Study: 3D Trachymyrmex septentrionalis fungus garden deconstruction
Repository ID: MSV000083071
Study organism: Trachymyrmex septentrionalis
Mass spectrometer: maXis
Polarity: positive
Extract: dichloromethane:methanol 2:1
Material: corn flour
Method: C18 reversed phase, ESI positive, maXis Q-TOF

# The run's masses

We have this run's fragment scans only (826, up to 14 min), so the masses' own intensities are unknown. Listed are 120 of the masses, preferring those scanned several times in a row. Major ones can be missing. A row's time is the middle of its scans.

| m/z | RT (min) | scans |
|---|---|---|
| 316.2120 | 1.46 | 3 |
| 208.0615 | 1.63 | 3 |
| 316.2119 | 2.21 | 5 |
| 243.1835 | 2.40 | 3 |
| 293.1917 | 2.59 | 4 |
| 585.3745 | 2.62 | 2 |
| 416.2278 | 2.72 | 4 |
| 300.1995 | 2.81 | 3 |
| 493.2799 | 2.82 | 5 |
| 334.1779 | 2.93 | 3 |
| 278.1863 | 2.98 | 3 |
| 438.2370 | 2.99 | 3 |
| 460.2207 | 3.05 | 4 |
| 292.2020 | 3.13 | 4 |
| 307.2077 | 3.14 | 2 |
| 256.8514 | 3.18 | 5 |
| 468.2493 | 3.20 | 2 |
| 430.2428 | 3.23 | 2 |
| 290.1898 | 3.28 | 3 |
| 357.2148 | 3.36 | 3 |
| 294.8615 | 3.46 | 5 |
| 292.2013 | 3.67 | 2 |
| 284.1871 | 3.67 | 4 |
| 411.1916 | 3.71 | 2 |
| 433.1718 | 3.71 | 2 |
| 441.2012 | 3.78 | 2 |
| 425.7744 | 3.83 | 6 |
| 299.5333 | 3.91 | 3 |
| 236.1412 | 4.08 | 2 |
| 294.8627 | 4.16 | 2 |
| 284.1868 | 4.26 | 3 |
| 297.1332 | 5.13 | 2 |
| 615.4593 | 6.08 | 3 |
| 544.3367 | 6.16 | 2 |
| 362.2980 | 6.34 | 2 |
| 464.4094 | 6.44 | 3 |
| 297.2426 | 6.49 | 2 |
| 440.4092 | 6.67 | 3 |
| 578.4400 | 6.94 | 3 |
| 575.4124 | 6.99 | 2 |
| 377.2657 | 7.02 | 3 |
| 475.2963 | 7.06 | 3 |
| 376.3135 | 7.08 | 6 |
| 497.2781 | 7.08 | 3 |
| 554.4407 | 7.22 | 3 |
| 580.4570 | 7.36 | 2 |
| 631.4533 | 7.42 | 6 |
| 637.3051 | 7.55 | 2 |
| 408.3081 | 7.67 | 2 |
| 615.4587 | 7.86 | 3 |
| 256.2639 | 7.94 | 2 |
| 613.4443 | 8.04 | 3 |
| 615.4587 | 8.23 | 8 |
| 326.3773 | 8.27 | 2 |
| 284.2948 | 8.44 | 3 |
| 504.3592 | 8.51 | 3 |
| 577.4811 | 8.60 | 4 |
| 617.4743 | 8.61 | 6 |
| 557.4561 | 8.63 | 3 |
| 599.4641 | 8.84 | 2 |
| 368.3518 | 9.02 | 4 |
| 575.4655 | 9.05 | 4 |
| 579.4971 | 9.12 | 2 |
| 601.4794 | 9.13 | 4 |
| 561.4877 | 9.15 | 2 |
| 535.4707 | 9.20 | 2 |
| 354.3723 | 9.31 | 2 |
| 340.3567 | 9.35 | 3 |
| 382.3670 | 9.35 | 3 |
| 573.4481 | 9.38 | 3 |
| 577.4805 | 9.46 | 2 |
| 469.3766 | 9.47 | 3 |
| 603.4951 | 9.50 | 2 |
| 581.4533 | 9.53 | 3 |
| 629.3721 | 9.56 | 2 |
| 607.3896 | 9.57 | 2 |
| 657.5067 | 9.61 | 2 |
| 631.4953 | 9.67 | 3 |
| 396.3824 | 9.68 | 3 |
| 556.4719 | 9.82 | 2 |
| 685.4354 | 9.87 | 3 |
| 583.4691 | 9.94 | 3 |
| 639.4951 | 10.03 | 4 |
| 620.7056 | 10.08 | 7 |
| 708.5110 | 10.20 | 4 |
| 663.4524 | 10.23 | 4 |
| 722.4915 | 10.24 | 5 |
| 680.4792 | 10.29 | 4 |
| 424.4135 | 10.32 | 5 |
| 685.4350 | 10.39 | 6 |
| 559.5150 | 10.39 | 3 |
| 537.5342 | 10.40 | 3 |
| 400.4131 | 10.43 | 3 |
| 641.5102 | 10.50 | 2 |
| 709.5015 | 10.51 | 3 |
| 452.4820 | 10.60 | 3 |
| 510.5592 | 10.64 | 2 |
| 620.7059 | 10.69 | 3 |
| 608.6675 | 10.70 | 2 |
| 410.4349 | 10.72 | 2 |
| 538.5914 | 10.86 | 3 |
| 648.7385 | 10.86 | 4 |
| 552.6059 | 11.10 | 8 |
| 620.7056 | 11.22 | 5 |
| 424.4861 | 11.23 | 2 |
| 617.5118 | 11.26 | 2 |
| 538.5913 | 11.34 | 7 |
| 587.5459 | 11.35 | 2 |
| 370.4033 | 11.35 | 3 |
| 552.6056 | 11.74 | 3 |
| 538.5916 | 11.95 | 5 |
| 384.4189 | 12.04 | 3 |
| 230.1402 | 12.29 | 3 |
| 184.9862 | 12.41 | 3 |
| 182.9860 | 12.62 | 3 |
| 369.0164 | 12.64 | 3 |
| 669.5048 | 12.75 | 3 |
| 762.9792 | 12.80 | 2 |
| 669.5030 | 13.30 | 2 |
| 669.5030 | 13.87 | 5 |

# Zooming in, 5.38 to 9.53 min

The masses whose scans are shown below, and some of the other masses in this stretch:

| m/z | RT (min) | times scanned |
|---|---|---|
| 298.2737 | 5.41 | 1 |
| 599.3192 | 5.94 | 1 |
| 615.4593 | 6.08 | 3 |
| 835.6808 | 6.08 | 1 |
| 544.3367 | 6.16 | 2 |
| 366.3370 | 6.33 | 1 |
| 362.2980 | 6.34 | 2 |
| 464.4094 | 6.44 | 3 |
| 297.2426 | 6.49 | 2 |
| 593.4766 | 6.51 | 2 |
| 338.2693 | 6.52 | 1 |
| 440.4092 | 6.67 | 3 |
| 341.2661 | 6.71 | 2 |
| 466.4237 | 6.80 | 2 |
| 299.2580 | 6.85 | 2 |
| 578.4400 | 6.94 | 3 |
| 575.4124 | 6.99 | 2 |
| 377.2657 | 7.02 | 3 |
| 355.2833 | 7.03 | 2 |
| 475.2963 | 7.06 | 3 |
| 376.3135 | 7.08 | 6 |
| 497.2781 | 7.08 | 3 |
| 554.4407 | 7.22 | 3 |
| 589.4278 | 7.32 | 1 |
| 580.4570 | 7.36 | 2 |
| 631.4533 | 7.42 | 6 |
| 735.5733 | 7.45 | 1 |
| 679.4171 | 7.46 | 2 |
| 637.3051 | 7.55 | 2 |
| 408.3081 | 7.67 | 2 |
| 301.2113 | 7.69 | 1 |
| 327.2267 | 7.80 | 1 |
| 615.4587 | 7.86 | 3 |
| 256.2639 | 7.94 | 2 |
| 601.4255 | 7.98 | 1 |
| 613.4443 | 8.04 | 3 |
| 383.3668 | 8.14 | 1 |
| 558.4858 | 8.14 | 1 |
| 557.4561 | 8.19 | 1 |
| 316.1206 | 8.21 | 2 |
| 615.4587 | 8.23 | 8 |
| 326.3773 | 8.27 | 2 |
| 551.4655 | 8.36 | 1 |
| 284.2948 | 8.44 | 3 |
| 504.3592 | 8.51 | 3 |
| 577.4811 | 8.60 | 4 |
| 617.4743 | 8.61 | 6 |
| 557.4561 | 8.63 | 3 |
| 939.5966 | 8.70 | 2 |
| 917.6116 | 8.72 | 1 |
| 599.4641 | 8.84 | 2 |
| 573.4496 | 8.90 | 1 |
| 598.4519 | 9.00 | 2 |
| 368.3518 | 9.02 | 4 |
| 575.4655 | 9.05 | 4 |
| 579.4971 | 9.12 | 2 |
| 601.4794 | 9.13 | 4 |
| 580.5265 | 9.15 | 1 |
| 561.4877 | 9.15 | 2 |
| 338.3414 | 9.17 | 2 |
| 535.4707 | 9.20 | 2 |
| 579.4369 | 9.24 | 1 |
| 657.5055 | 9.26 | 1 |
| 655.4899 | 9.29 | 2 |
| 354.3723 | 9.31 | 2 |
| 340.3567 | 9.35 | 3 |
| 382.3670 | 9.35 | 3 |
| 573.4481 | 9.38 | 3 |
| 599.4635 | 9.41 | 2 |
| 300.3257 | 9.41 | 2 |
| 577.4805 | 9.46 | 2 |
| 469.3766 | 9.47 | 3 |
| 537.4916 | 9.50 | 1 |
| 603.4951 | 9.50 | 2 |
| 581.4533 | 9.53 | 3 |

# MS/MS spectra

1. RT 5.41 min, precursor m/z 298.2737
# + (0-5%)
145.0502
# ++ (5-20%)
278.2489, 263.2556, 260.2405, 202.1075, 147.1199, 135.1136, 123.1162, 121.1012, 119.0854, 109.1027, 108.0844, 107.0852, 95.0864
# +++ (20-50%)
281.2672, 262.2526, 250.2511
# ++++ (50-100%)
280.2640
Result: Ion C18H36NO2+, likely [M+H]+ of C18H35NO2; structure open. A better scan would help confirm this.
Peak assignments: 95.0864 = C7H11+ | 107.0852 = C8H11+ | 119.0854 = C9H11+ | 121.1012 = C9H13+ | 123.1162 = C9H15+ (C9H21NO2 lost) | 262.2526 = C18H32N+ (2 H2O lost) | 280.2640 = C18H34NO+ (H2O lost)

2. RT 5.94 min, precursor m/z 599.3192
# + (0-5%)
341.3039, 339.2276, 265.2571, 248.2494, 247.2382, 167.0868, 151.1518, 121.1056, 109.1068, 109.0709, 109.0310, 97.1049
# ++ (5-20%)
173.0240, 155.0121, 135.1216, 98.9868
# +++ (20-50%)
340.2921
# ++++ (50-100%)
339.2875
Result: Tentative composition C27H52O12P+. A better scan would help confirm this.

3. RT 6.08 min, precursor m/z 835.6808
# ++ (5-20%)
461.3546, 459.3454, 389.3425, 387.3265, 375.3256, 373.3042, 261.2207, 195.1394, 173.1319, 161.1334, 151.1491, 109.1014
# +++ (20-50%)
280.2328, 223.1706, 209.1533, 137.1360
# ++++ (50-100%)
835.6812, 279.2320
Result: Tentative composition C54H91O6+.
Peak assignments: 109.1014 = C8H13+ | 151.1491 = C11H19+ | 161.1334 = C12H17+ | 195.1394 = C12H19O2+ | 209.1533 = C13H21O2+ | 223.1706 = C14H23O2+ | 261.2207 = C18H29O+ | 279.2320 = C18H31O2+ | 375.3256 = C25H43O2+ | 387.3265 = C26H43O2+ | 389.3425 = C26H45O2+ | 459.3454 = C29H47O4+ | 835.6812 = precursor

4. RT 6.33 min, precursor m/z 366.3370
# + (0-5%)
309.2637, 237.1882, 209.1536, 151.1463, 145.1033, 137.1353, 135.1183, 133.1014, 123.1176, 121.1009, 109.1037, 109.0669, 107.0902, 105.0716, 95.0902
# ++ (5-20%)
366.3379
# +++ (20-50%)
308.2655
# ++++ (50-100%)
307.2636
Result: Tentative composition C23H44NO2+. A better scan would help confirm this.
Peak assignments: 307.2636 = C20H35O2+ (C3H9N lost) | 366.3379 = precursor

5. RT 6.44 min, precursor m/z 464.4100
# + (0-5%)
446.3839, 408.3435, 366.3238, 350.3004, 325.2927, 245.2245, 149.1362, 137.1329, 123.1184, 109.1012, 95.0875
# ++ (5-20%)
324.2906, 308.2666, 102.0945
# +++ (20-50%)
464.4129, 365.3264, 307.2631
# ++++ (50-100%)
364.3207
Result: Ion C29H54NO3+, likely [M+H]+ of C29H53NO3; structure open. Likely class: Fatty Acyls.
Candidates for C29H53NO3 [M+H]+, with the chance of each: 0.20 CCCCCC=CCC=CCCCCCCCC(=O)OCCN1C(C)(C)CC(O)CC1(C)C (in silico) | 0.80 something else
Peak assignments: 307.2631 = C20H35O2+ (C9H19NO lost) | 324.2906 = C20H38NO2+ (C9H16O lost) | 364.3207 = C23H42NO2+ (C6H12O lost) | 464.4129 = precursor

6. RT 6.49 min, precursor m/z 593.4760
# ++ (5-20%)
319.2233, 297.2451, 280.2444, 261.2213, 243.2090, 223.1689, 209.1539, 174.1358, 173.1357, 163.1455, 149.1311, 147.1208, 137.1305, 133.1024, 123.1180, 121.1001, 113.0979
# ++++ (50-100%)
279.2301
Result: Tentative composition C36H65O6+. This ion alone may not settle the call.

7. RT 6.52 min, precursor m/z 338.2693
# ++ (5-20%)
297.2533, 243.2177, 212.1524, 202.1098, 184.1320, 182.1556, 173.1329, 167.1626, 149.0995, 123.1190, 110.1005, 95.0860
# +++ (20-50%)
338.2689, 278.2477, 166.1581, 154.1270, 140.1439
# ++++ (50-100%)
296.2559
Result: Tentative composition C20H36NO3+.

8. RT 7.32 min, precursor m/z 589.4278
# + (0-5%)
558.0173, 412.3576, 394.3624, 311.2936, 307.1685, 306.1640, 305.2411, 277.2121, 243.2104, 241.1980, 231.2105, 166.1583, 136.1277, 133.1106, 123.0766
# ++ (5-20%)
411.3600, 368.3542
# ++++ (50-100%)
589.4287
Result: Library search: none. Formula: undetermined.

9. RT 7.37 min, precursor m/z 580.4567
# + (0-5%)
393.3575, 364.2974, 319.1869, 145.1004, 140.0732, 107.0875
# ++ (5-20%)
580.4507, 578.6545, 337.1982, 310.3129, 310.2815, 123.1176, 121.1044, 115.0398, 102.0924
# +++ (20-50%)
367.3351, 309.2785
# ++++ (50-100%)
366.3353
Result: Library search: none. Formula: undetermined. Fragments with one fitting formula: 123.1176 C9H15+, 115.0398 C5H7O3+, 102.0924 C5H12NO+.

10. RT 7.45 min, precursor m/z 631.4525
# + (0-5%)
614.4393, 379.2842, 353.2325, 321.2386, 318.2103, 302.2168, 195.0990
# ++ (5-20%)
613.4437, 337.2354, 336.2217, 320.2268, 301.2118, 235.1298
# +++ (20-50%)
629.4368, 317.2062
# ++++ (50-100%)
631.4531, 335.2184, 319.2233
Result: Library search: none. Ranked ion formulas (unconfirmed): C33H63N2O9+, score 0.25.

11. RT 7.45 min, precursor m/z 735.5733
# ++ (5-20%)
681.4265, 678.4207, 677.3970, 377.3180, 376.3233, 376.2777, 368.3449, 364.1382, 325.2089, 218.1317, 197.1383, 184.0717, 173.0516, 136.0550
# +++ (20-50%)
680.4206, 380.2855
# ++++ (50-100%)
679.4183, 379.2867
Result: Tentative composition C42H80NaO8+. A better scan would help confirm this. Much of the strong signal is not assigned to this ion.

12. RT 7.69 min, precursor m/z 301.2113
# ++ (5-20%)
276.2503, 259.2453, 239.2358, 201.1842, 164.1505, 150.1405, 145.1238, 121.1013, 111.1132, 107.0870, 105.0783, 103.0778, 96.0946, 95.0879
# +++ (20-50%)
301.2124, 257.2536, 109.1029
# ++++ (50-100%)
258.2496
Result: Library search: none. Formula: undetermined. Fragments with one fitting formula: 145.1238 C8H17O2+, 121.1013 C9H13+.

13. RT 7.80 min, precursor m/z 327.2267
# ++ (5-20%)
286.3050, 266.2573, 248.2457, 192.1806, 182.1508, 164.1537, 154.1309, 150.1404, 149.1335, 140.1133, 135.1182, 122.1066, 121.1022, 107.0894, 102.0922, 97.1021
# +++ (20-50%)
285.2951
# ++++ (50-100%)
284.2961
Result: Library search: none. Formula: undetermined. Fragments with one fitting formula: 149.1335 C11H17+, 121.1022 C9H13+, 102.0922 C5H12NO+, 97.1021 C7H13+.

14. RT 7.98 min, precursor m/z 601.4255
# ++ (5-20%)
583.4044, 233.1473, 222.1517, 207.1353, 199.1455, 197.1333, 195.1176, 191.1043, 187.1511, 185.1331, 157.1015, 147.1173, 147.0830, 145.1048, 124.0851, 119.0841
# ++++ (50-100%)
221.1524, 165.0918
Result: Tentative composition C40H57O4+.

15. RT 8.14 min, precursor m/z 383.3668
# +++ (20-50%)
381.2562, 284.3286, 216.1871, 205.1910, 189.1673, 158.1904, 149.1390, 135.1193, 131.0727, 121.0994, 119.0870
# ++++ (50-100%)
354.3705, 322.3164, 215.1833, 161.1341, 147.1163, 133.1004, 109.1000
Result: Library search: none. Formula: undetermined. Fragments with one fitting formula: 161.1341 C12H17+, 158.1904 C10H24N+, 119.0870 C9H11+.

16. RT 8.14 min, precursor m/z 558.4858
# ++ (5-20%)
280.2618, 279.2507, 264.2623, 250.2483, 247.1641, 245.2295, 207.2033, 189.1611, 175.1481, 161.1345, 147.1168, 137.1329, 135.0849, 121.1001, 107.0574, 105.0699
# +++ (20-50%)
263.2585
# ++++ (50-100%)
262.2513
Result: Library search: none. Formula: undetermined. Fragments with one fitting formula: 147.1168 C11H15+, 137.1329 C10H17+, 105.0699 C8H9+.

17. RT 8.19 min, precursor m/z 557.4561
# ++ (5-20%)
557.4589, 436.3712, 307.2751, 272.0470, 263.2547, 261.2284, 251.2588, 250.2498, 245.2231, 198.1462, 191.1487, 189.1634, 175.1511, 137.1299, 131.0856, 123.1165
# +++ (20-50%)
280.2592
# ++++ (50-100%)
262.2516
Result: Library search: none. Formula: undetermined. Fragments with one fitting formula: 131.0856 C10H11+, 123.1165 C9H15+.

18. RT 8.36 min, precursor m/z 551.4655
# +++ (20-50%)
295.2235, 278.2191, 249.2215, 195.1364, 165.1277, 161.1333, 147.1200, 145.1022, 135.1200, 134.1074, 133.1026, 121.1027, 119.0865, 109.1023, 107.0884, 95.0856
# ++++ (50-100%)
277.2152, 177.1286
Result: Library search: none. Formula: undetermined. Fragments with one fitting formula: 161.1333 C12H17+, 145.1022 C11H13+, 133.1026 C10H13+, 119.0865 C9H11+, 109.1023 C8H13+, 95.0856 C7H11+.

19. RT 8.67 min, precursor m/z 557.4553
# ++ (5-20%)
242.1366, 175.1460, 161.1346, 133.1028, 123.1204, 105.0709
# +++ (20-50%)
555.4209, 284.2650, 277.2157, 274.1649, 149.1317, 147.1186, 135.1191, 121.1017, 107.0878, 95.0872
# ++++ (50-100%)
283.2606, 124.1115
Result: Ion formula C36H61O4+; adduct and structure open. A better scan would help confirm this. Much of the strong signal is not assigned to this ion.

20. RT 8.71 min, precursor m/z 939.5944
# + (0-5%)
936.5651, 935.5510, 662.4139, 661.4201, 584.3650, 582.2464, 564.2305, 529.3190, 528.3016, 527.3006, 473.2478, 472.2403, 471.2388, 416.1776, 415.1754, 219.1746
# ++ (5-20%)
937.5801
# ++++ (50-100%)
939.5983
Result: Tentative composition C56H84NaO10+. This ion alone may not settle the call.

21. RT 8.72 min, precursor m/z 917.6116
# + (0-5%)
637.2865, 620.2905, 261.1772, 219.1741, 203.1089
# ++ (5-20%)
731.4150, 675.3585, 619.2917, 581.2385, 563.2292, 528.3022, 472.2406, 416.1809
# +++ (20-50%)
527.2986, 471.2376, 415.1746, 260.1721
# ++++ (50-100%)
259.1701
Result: Likely CC(C)(C)c1cc(CCC(=O)OCC(CO)(COC(=O)CCc2cc(C(C)(C)C)c(O)c(C(C)(C)C)c2)COC(=O)CCc2cc(C(C)(C)C)c(O)c(C(C)(C)C)c2)cc(C(C)(C)C)c1O (C56H84O10, [M+H]+).
Candidates for C56H84O10 [M+H]+, with the chance of each: 0.73 CC(C)(C)c1cc(CCC(=O)OCC(CO)(COC(=O)CCc2cc(C(C)(C)C)c(O)c(C(C)(C)C)c2)COC(=O)CCc2cc(C(C)(C)C)c(O)c(C(C)(C)C)c2)cc(C(C)(C)C)c1O | 0.27 something else
Peak assignments: 259.1701 = C17H23O2+ | 415.1746 = C23H27O7+ | 471.2376 = C27H35O7+ | 527.2986 = C31H43O7+ | 563.2292 = C32H35O9+ | 581.2385 = C32H37O10+ | 619.2917 = C36H43O9+ | 675.3585 = C40H51O9+ | 731.4150 = C44H59O9+ (C12H26O lost)

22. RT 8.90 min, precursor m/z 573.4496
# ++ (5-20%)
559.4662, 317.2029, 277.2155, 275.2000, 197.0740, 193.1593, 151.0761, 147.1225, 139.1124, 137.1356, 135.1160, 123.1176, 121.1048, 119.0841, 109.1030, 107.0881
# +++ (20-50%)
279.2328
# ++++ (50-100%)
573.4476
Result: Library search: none. Formula: undetermined. Fragments with one fitting formula: 123.1176 C9H15+.

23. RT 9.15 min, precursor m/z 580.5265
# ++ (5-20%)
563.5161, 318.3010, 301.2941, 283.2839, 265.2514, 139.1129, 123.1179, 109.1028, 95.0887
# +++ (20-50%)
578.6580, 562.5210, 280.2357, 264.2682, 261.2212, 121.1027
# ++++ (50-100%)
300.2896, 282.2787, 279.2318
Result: Ion C36H70NO4+, likely [M+H]+ of C36H69NO4; structure open.
Peak assignments: 121.1027 = C9H13+ | 123.1179 = C9H15+ | 139.1129 = C9H15O+ | 261.2212 = C18H29O+ | 264.2682 = C18H34N+ | 279.2318 = C18H31O2+ | 282.2787 = C18H36NO+ | 300.2896 = C18H38NO2+ | 318.3010 = C18H40NO3+ | 562.5210 = C36H68NO3+ (H2O lost)

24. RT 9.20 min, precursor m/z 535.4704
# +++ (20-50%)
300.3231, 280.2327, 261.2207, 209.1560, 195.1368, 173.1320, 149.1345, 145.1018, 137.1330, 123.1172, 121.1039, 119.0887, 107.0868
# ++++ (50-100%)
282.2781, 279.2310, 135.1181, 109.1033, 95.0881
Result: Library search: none. Formula: undetermined. Fragments with one fitting formula: 145.1018 C11H13+, 137.1330 C10H17+, 135.1181 C10H15+, 123.1172 C9H15+, 107.0868 C8H11+.

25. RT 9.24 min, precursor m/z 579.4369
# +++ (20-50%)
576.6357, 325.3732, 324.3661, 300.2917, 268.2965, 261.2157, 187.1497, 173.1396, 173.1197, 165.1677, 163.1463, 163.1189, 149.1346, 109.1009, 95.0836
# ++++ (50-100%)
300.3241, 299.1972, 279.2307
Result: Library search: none. Formula: undetermined. Fragments with one fitting formula: 173.1396 C7H17N4O+, 109.1009 C8H13+.

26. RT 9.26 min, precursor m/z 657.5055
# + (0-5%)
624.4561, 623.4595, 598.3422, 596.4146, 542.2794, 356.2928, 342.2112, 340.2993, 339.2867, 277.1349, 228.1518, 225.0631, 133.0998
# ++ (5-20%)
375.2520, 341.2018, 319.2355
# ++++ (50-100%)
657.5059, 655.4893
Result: Ion formula C39H70NaO6+; adduct and structure open.

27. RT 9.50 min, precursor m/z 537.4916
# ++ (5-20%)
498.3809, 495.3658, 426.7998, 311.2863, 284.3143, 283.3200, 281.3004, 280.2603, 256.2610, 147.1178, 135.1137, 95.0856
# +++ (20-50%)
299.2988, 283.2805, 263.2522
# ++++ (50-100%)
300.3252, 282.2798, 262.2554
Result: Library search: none. Formula: undetermined. Fragments with one fitting formula: 147.1178 C11H15+, 95.0856 C7H11+.

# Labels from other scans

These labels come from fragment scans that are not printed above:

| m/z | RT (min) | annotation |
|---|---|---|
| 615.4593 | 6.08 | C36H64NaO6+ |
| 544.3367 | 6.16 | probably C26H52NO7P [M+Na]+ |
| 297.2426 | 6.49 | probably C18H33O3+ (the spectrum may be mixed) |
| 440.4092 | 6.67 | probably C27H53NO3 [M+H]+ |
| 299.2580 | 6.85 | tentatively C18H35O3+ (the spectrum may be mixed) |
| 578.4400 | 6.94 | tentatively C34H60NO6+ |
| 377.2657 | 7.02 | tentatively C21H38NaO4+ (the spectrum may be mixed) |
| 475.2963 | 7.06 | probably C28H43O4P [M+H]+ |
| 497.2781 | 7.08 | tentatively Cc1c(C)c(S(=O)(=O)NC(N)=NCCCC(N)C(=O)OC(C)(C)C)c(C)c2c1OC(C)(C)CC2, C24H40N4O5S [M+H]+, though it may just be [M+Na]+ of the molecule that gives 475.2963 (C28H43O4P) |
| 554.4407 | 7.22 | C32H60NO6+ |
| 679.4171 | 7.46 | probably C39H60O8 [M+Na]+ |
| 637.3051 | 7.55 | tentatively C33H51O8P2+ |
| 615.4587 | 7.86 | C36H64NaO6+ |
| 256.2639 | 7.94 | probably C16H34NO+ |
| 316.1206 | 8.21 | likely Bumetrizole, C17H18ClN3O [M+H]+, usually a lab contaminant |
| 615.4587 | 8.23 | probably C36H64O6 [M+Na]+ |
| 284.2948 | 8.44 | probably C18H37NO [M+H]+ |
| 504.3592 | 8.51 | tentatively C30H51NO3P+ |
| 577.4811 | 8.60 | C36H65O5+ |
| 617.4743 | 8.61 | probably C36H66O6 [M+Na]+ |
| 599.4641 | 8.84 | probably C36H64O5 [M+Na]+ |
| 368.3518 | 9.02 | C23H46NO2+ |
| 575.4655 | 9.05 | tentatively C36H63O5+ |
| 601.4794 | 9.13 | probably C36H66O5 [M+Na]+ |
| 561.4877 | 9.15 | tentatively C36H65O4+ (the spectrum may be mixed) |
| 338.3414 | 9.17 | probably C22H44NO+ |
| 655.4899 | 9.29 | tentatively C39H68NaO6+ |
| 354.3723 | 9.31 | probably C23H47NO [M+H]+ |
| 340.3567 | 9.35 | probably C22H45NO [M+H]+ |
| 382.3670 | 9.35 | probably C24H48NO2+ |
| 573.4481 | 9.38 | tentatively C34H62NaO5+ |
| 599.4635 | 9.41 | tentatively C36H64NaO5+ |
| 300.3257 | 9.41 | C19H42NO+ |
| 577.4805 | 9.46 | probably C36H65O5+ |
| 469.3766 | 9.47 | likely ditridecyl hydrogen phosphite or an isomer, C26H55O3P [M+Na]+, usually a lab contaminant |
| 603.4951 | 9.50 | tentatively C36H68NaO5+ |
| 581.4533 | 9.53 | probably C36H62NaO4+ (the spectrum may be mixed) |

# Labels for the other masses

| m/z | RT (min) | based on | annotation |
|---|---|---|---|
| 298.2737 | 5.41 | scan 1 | probably C18H35NO2 [M+H]+ |
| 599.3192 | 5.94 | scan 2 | tentatively C27H52O12P+ |
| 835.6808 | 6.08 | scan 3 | tentatively C54H91O6+ |
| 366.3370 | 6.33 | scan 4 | tentatively C23H44NO2+ |
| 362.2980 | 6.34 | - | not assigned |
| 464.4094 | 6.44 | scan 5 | probably C29H53NO3 [M+H]+ |
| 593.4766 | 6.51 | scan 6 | tentatively C36H65O6+ |
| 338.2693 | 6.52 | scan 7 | tentatively C20H36NO3+ |
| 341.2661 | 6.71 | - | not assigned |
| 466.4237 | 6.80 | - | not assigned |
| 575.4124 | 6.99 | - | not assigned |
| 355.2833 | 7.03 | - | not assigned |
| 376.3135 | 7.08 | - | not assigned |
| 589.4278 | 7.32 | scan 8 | not assigned |
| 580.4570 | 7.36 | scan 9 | not assigned |
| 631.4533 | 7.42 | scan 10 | not assigned |
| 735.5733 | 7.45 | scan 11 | tentatively C42H80NaO8+ (the spectrum may be mixed) |
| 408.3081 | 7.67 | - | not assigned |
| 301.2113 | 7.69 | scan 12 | not assigned |
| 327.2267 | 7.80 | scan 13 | not assigned |
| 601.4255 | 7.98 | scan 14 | tentatively C40H57O4+ |
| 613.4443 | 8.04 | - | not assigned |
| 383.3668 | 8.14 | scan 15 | not assigned |
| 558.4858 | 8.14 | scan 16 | not assigned |
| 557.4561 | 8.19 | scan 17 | not assigned |
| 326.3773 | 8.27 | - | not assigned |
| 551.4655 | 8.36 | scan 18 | not assigned |
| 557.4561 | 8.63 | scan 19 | probably C36H61O4+ (the spectrum may be mixed) |
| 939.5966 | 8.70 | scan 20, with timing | probably [M+Na]+ of the molecule that gives 917.6116 (C56H84O10), usually a lab contaminant |
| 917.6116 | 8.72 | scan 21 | likely CC(C)(C)c1cc(CCC(=O)OCC(CO)(COC(=O)CCc2cc(C(C)(C)C)c(O)c(C(C)(C)C)c2)COC(=O)CCc2cc(C(C)(C)C)c(O)c(C(C)(C)C)c2)cc(C(C)(C)C)c1O, C56H84O10 [M+H]+, usually a lab contaminant |
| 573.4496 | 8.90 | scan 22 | not assigned |
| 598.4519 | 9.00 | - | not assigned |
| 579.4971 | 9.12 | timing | probably [M+H]+ of the molecule that gives 601.4794 (C36H66O5) |
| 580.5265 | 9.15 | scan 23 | probably C36H69NO4 [M+H]+ |
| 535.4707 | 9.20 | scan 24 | not assigned |
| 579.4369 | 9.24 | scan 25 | not assigned |
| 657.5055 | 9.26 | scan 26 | probably C39H70NaO6+ |
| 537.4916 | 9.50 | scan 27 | not assigned |

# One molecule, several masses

- At 8.72 min, 2 masses probably come from one molecule, likely CC(C)(C)c1cc(CCC(=O)OCC(CO)(COC(=O)CCc2cc(C(C)(C)C)c(O)c(C(C)(C)C)c2)COC(=O)CCc2cc(C(C)(C)C)c(O)c(C(C)(C)C)c2)cc(C(C)(C)C)c1O (C56H84O10), usually a lab contaminant: 917.6116 [M+H]+ and 939.5966 [M+Na]+.
- At 9.13 min, 2 masses probably come from one molecule, C36H66O5: 601.4794 [M+Na]+ and 579.4971 [M+H]+.